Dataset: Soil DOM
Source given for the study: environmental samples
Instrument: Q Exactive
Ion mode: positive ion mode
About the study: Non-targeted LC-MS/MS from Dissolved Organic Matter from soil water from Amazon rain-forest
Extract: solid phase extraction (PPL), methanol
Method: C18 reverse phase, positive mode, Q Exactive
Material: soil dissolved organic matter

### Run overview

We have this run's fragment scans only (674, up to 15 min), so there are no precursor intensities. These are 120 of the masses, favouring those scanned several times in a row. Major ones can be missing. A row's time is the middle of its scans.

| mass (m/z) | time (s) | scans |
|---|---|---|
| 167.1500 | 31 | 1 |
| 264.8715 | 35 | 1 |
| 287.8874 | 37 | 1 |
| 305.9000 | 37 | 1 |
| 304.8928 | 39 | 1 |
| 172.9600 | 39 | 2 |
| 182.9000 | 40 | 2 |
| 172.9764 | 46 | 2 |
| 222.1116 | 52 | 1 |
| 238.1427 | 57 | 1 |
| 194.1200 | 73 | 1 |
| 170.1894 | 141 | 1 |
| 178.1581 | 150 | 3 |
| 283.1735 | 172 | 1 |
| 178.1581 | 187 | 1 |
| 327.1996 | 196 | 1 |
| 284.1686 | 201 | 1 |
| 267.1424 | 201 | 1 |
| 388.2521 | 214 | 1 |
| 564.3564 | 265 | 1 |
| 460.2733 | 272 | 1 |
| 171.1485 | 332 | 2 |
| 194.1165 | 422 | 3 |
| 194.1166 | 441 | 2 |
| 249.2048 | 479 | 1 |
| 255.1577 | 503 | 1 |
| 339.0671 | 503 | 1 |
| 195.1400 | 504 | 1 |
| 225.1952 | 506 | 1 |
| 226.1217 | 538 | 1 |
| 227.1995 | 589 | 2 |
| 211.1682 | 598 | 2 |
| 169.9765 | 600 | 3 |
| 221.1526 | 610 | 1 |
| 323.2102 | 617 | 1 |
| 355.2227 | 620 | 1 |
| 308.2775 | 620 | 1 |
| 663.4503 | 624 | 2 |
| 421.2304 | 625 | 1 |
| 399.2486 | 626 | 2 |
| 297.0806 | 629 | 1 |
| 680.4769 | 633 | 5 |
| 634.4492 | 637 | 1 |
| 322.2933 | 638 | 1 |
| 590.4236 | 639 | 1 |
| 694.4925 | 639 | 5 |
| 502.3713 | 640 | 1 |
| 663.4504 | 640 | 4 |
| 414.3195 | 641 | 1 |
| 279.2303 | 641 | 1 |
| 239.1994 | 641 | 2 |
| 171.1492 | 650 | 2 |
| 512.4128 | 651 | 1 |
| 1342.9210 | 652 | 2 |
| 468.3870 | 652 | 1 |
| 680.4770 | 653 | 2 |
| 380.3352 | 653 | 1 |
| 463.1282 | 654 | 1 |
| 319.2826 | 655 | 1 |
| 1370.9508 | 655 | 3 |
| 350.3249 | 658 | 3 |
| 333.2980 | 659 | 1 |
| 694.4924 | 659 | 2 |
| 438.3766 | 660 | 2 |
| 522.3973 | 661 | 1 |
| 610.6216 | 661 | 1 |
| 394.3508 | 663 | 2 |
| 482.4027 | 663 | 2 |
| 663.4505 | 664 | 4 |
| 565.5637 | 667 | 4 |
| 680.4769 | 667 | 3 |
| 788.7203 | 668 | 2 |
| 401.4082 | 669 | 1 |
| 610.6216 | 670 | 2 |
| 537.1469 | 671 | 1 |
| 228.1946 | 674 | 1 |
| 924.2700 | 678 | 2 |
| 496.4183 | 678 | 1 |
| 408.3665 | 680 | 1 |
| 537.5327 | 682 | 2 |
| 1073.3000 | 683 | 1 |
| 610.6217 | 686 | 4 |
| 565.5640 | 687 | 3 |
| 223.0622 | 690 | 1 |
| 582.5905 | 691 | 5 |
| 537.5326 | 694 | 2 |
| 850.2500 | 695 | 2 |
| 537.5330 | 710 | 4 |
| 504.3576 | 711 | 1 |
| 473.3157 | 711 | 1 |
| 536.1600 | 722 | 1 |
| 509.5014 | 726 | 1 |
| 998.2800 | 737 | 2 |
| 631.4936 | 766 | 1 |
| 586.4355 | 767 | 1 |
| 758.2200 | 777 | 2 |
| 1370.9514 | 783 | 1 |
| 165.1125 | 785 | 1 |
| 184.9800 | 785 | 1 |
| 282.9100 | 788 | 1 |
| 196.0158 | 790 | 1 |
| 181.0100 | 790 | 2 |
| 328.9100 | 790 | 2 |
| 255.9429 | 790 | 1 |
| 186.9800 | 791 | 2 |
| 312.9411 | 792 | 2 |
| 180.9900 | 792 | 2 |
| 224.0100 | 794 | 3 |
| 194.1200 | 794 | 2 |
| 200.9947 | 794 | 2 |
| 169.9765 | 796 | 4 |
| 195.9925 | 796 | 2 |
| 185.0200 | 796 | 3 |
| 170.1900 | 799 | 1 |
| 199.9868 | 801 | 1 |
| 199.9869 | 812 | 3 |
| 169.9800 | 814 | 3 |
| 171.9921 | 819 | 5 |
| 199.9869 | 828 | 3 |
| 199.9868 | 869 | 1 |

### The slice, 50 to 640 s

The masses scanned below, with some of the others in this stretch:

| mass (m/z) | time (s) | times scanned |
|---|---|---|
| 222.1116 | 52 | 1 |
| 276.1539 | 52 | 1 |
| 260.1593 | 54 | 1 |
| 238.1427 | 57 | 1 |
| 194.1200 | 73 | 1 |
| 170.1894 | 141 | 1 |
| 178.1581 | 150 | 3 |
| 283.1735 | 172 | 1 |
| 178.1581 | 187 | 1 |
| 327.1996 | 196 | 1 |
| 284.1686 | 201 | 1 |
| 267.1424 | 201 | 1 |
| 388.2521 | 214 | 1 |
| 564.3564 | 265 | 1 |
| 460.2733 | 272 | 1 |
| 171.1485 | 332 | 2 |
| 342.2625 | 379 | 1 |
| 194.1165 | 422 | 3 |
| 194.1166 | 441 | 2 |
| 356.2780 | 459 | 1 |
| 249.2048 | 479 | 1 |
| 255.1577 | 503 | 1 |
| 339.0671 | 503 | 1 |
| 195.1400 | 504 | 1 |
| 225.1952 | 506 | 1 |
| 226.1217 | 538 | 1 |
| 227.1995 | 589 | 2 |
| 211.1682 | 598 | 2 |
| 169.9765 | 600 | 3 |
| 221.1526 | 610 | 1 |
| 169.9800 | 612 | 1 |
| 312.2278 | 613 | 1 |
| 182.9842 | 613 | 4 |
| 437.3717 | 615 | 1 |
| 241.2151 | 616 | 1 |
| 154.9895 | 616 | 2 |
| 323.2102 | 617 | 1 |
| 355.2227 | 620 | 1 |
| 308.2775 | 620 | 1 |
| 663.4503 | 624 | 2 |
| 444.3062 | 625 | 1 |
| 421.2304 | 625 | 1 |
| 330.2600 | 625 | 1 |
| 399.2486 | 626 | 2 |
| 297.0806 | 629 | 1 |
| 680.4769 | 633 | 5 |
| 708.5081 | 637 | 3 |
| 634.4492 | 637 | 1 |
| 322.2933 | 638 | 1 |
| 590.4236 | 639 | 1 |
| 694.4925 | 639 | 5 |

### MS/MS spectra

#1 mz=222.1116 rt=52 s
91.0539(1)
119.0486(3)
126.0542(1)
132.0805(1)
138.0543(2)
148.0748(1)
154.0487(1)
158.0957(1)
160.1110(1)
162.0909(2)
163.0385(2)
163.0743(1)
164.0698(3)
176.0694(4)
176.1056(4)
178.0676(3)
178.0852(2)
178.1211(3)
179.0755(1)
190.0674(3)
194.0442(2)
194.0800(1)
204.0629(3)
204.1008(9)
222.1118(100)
The ion is C12H16NO3+. Confidence 0.98.
Peak assignments:
222.1118 C12H16NO3+ (precursor)
204.1008 C12H14NO2+ (H2O lost)
194.0800 C10H12NO3+ (C2H4 lost)
178.1211 C11H16NO+ (CO2 lost)
178.0852 C10H12NO2+ (C2H4O lost)
176.1056 C11H14NO+ (CH2O2 lost)
176.0694 C10H10NO2+ (C2H6O lost)
164.0698 C9H10NO2+ (C3H6O lost)
163.0743 C10H11O2+ (C2H5NO lost)
163.0385 C9H7O3+ (C3H9N lost)
162.0909 C10H12NO+ (C2H4O2 lost)
160.1110 C11H14N+ (CH2O3 lost)
158.0957 C11H12N+ (CH2O2 + H2O lost)
154.0487 C7H8NO3+ (C5H8 lost)
148.0748 C9H10NO+ (C3H6O2 lost)
138.0543 C7H8NO2+ (C5H8O lost)
132.0805 C9H10N+ (C3H6O3 lost)
126.0542 C6H8NO2+ (C6H8O lost)
119.0486 C8H7O+
91.0539 C7H7+

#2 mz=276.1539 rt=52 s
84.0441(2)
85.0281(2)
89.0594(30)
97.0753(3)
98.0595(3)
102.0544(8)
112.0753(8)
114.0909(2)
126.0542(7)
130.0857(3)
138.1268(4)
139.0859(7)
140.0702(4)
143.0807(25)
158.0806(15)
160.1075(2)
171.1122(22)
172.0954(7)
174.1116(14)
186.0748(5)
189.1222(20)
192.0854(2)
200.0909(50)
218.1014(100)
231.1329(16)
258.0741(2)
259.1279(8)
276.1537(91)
Best ion formula, uncertain: C11H22N3O5+. Confidence 0.56.
Peak assignments:
276.1537 C11H22N3O5+ (precursor)
259.1279 C11H19N2O5+ (NH3 lost)
231.1329 C10H19N2O4+ (CH3NO lost)
218.1014 C9H16NO5+ (C2H6N2 lost)
200.0909 C9H14NO4+ (C2H8N2O lost)
189.1222 C8H17N2O3+ (C3H5NO2 lost)
186.0748 C8H12NO4+ (C3H10N2O lost)
174.1116 C8H16NO3+
172.0954 C8H14NO3+
171.1122 C8H15N2O2+
158.0806 C7H12NO3+
143.0807 C6H11N2O2+
140.0702 C7H10NO2+
139.0859 C7H11N2O+
126.0542 C6H8NO2+
112.0753 C6H10NO+
102.0544 C4H8NO2+
89.0594 C4H9O2+

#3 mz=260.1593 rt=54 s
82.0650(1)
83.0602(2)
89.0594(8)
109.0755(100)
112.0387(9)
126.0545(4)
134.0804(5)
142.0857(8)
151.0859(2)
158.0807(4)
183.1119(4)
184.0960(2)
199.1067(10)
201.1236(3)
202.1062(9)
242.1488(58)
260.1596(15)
Ion C11H22N3O4+, likely [M+H]+ of C11H21N3O4; structure open. Confidence 0.90.
Peak assignments:
260.1596 C11H22N3O4+ (precursor)
242.1488 C11H20N3O3+ (H2O lost)
202.1062 C9H16NO4+ (C2H6N2 lost)
199.1067 C9H15N2O3+ (C2H7NO lost)
183.1119 C9H15N2O2+ (C2H7NO2 lost)
158.0807 C7H12NO3+
142.0857 C7H12NO2+
134.0804 C5H12NO3+
112.0387 C5H6NO2+
109.0755 C6H9N2+
89.0594 C4H9O2+

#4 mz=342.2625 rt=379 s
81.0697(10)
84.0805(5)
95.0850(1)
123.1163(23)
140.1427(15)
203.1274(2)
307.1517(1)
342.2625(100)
The ion is C19H36NO4+. Confidence 1.00.
Peak assignments:
342.2625 C19H36NO4+ (precursor)
203.1274 C10H19O4+
140.1427 C9H18N+
123.1163 C9H15+
95.0850 C7H11+
84.0805 C5H10N+
81.0697 C6H9+

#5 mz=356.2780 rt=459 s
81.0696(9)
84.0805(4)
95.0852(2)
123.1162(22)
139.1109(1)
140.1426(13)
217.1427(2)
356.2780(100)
The ion is C20H38NO4+. Confidence 1.00.
Peak assignments:
356.2780 C20H38NO4+ (precursor)
217.1427 C11H21O4+
140.1426 C9H18N+
139.1109 C9H15O+
123.1162 C9H15+
95.0852 C7H11+
84.0805 C5H10N+
81.0696 C6H9+

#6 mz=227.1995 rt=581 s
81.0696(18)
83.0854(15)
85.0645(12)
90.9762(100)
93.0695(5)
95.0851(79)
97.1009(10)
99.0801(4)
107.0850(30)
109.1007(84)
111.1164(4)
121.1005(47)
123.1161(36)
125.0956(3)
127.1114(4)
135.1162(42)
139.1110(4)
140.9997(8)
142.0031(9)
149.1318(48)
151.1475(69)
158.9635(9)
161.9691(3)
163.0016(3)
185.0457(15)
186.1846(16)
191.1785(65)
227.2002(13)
Ion C14H27O2+, likely [M+H]+ of C14H26O2; structure open. Confidence 0.95.
Peak assignments:
227.2002 C14H27O2+ (precursor)
191.1785 C14H23+ (2 H2O lost)
151.1475 C11H19+ (C3H8O2 lost)
149.1318 C11H17+
139.1110 C9H15O+ (C5H12O lost)
123.1161 C9H15+
121.1005 C9H13+
111.1164 C8H15+
109.1007 C8H13+
107.0850 C8H11+
99.0801 C6H11O+
97.1009 C7H13+
95.0851 C7H11+
93.0695 C7H9+
85.0645 C5H9O+
83.0854 C6H11+
81.0696 C6H9+

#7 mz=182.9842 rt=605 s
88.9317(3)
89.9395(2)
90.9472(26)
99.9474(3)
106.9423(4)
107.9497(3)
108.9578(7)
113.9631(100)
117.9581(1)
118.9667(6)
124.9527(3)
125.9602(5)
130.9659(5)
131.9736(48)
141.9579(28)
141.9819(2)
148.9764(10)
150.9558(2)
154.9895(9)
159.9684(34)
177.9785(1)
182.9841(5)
Probably not a sample metabolite as such: iron adduct ion, FeC5H7N2O2+. Confidence 0.91.

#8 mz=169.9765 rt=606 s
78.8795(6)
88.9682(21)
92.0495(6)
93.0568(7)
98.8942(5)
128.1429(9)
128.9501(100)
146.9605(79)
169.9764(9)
Likely inorganic or metal-containing ion. Confidence 0.80.

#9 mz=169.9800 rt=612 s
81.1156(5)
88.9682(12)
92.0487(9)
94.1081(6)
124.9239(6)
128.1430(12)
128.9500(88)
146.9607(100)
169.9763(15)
Likely inorganic or metal-containing ion. Confidence 0.80.

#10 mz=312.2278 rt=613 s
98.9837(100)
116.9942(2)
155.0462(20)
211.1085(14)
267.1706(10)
Ion C14H35NO4P+, likely [M+NH4]+ of C14H31O4P; structure open. Confidence 0.72. Likely class: Organic phosphoric acids and derivatives.
Candidates for C14H31O4P [M+NH4]+, with the chance of each:
dibutyl hexyl phosphate, CCCCCCOP(=O)(OCCCC)OCCCC: 11%
butyl ethyl octyl phosphate, CCCCCCCCOP(=O)(OCC)OCCCC: 4%
something else: 85%
Peak assignments:
267.1706 C12H28O4P+ (C2H7N lost)
211.1085 C8H20O4P+
155.0462 C4H12O4P+
98.9837 H4O4P+

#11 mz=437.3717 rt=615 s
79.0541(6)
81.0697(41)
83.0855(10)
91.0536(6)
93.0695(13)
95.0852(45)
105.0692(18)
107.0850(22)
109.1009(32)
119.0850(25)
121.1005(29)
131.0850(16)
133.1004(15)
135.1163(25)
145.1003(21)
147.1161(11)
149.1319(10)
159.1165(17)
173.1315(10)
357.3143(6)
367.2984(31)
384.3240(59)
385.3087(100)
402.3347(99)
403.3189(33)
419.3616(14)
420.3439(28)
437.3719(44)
The ion is C26H49N2O3+. A better scan would help confirm this. Confidence 0.92.
Peak assignments:
437.3719 C26H49N2O3+ (precursor)
419.3616 C26H47N2O2+ (H2O lost)
402.3347 C26H44NO2+ (H2O + NH3 lost)
384.3240 C26H42NO+ (2 H2O + NH3 lost)
357.3143 C25H41O+
173.1315 C13H17+
159.1165 C12H15+
149.1319 C11H17+
147.1161 C11H15+
145.1003 C11H13+
135.1163 C10H15+
133.1004 C10H13+
131.0850 C10H11+
121.1005 C9H13+
119.0850 C9H11+
109.1009 C8H13+
107.0850 C8H11+
105.0692 C8H9+
95.0852 C7H11+
93.0695 C7H9+
91.0536 C7H7+
83.0855 C6H11+
81.0697 C6H9+
79.0541 C6H7+

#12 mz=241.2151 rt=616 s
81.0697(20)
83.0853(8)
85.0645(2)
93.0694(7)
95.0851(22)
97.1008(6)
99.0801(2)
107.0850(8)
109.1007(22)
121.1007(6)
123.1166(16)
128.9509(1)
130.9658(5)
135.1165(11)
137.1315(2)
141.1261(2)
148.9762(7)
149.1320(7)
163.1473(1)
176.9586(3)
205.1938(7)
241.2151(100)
Ion C15H29O2+, likely [M+H]+ of C15H28O2; structure open. Confidence 0.88.
Peak assignments:
241.2151 C15H29O2+ (precursor)
205.1938 C15H25+ (2 H2O lost)
163.1473 C12H19+
141.1261 C9H17O+
137.1315 C10H17+
123.1166 C9H15+
121.1007 C9H13+
109.1007 C8H13+
107.0850 C8H11+
99.0801 C6H11O+
97.1008 C7H13+
95.0851 C7H11+
93.0694 C7H9+
85.0645 C5H9O+
83.0853 C6H11+
81.0697 C6H9+

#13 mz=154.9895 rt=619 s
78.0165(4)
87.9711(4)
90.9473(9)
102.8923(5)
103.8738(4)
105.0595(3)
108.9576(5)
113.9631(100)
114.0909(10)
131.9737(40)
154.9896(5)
Likely inorganic or metal-containing ion. Confidence 0.80.

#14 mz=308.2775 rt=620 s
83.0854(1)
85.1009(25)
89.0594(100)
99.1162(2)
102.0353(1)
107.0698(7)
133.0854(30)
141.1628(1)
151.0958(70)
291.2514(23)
Tentatively 2-[2-(2-decoxyethoxy)ethoxy]ethanol, CCCCCCCCCCOCCOCCOCCO or a related isomer (C16H34O4, [M+NH4]+). Confidence 0.56.
Peak assignments:
291.2514 C16H35O4+ (NH3 lost)
151.0958 C6H15O4+
107.0698 C4H11O3+
85.1009 C6H13+

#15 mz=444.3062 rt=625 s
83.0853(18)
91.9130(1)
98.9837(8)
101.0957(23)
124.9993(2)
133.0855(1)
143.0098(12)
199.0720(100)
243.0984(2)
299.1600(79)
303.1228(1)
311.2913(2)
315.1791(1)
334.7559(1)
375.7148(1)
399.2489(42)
Ion C20H47NO7P+, likely [M+NH4]+ of C20H43O7P; structure open. Confidence 0.84.
Candidates for C20H43O7P [M+NH4]+, with the chance of each:
CCCCCCOCCOP(=O)(OCCOCCCC)OCCOCCCC (in silico): 10%
something else: 90%
Peak assignments:
399.2489 C18H40O7P+ (C2H7N lost)
299.1600 C12H28O6P+
199.0720 C6H16O5P+
143.0098 C2H8O5P+
101.0957 C6H13O+
98.9837 H4O4P+
83.0853 C6H11+

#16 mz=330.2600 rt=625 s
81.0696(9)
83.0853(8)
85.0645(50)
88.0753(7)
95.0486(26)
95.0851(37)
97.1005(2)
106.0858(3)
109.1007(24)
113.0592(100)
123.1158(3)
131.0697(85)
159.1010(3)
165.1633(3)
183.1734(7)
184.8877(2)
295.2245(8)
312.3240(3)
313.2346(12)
Best ion formula, uncertain: C16H37NNaO4+. This ion alone may not settle the call. Confidence 0.88.
Peak assignments:
313.2346 C16H34NaO4+ (NH3 lost)
131.0697 C6H11O3+
113.0592 C6H9O2+
109.1007 C8H13+
95.0851 C7H11+
95.0486 C6H7O+
88.0753 C4H10NO+
85.0645 C5H9O+
83.0853 C6H11+
81.0696 C6H9+

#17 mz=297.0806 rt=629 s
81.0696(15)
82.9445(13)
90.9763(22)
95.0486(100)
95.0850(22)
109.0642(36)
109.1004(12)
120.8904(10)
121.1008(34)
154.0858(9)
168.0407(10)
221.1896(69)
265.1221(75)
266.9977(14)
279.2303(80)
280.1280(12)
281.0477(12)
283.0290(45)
Unknown.

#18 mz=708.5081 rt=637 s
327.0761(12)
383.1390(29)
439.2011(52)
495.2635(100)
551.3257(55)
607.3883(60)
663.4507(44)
Neutral losses: C2H7N to 663.4507. Tentative formulas, best first: C44H71NO4P+ 0.16.

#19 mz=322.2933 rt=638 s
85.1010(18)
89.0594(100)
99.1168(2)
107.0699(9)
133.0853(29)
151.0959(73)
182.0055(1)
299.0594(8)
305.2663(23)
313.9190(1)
Tentatively 2-[2-(2-undecoxyethoxy)ethoxy]ethanol, CCCCCCCCCCCOCCOCCOCCO or a related isomer (C17H36O4, [M+NH4]+). Confidence 0.69.
Peak assignments:
305.2663 C17H37O4+ (NH3 lost)
151.0959 C6H15O4+
107.0699 C4H11O3+
85.1010 C6H13+

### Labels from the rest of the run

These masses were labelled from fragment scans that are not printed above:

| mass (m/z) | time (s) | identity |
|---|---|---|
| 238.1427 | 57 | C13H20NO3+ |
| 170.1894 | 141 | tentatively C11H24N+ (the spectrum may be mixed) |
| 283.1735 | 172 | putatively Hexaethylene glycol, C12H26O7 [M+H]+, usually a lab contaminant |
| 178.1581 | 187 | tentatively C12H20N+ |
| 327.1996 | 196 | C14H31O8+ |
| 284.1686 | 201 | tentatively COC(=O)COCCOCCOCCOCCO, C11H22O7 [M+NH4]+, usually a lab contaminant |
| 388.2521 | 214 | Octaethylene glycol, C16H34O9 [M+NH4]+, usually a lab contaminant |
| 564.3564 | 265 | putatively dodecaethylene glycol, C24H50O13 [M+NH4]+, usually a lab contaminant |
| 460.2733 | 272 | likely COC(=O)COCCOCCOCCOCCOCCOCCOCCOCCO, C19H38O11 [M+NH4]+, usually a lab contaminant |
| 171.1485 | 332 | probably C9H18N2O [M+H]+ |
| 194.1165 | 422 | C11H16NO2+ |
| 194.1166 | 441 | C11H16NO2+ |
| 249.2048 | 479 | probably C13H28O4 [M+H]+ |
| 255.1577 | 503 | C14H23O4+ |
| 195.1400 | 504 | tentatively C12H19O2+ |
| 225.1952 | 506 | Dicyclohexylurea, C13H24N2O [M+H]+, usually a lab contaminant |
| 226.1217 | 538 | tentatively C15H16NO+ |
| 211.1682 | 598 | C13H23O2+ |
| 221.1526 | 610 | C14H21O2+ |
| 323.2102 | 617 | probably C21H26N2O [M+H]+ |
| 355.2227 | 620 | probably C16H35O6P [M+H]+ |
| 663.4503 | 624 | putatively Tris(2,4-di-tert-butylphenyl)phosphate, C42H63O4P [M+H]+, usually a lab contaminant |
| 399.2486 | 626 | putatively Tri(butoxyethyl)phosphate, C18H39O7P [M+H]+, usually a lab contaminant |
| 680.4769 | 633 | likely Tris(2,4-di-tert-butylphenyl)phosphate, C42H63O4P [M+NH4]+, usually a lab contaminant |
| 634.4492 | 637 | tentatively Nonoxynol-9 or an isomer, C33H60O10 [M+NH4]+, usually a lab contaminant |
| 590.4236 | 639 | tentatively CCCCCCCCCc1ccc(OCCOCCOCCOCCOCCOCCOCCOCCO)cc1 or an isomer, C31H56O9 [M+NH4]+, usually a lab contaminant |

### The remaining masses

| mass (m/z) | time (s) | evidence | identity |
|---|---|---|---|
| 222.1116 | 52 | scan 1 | C12H16NO3+ |
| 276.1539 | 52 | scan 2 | tentatively C11H22N3O5+ |
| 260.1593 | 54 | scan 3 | probably C11H21N3O4 [M+H]+ |
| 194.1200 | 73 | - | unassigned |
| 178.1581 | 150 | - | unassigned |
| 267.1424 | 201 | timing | probably [M+H]+ of the molecule that gives 284.1686 (tentatively COC(=O)COCCOCCOCCOCCO), usually a lab contaminant |
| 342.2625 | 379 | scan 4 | C19H36NO4+ |
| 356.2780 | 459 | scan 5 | C20H38NO4+ |
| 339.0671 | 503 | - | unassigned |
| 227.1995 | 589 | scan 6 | probably C14H26O2 [M+H]+ |
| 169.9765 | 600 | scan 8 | probably an inorganic or metal-containing ion |
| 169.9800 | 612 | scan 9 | probably an inorganic or metal-containing ion |
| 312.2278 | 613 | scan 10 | probably C14H31O4P [M+NH4]+ |
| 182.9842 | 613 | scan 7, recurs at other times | probably an iron adduct ion (perhaps background, or a peak's tail) |
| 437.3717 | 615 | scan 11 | probably C26H49N2O3+ |
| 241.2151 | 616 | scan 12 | probably C15H28O2 [M+H]+ |
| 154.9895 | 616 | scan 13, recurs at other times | probably an inorganic or metal-containing ion (perhaps background, or a peak's tail) |
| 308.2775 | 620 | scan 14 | tentatively 2-[2-(2-decoxyethoxy)ethoxy]ethanol or an isomer, C16H34O4 [M+NH4]+, usually a lab contaminant |
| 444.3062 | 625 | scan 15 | probably C20H43O7P [M+NH4]+ |
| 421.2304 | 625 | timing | probably [M+Na]+ of the molecule that gives 399.2486 (putatively Tri(butoxyethyl)phosphate), usually a lab contaminant |
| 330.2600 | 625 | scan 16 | tentatively C16H37NNaO4+ |
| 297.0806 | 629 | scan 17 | unassigned |
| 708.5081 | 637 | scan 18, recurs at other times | unassigned (perhaps background, or a peak's tail) |
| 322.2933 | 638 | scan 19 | tentatively 2-[2-(2-undecoxyethoxy)ethoxy]ethanol or an isomer, C17H36O4 [M+NH4]+, usually a lab contaminant |
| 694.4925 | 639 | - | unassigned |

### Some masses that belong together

- At 201 s, 2 masses probably come from one molecule, tentatively COC(=O)COCCOCCOCCOCCO (C11H22O7), usually a lab contaminant: 284.1686 [M+NH4]+ and 267.1424 [M+H]+.
- At 626 s, 2 masses probably come from one molecule, putatively Tri(butoxyethyl)phosphate (C18H39O7P), usually a lab contaminant: 399.2486 [M+H]+ and 421.2304 [M+Na]+.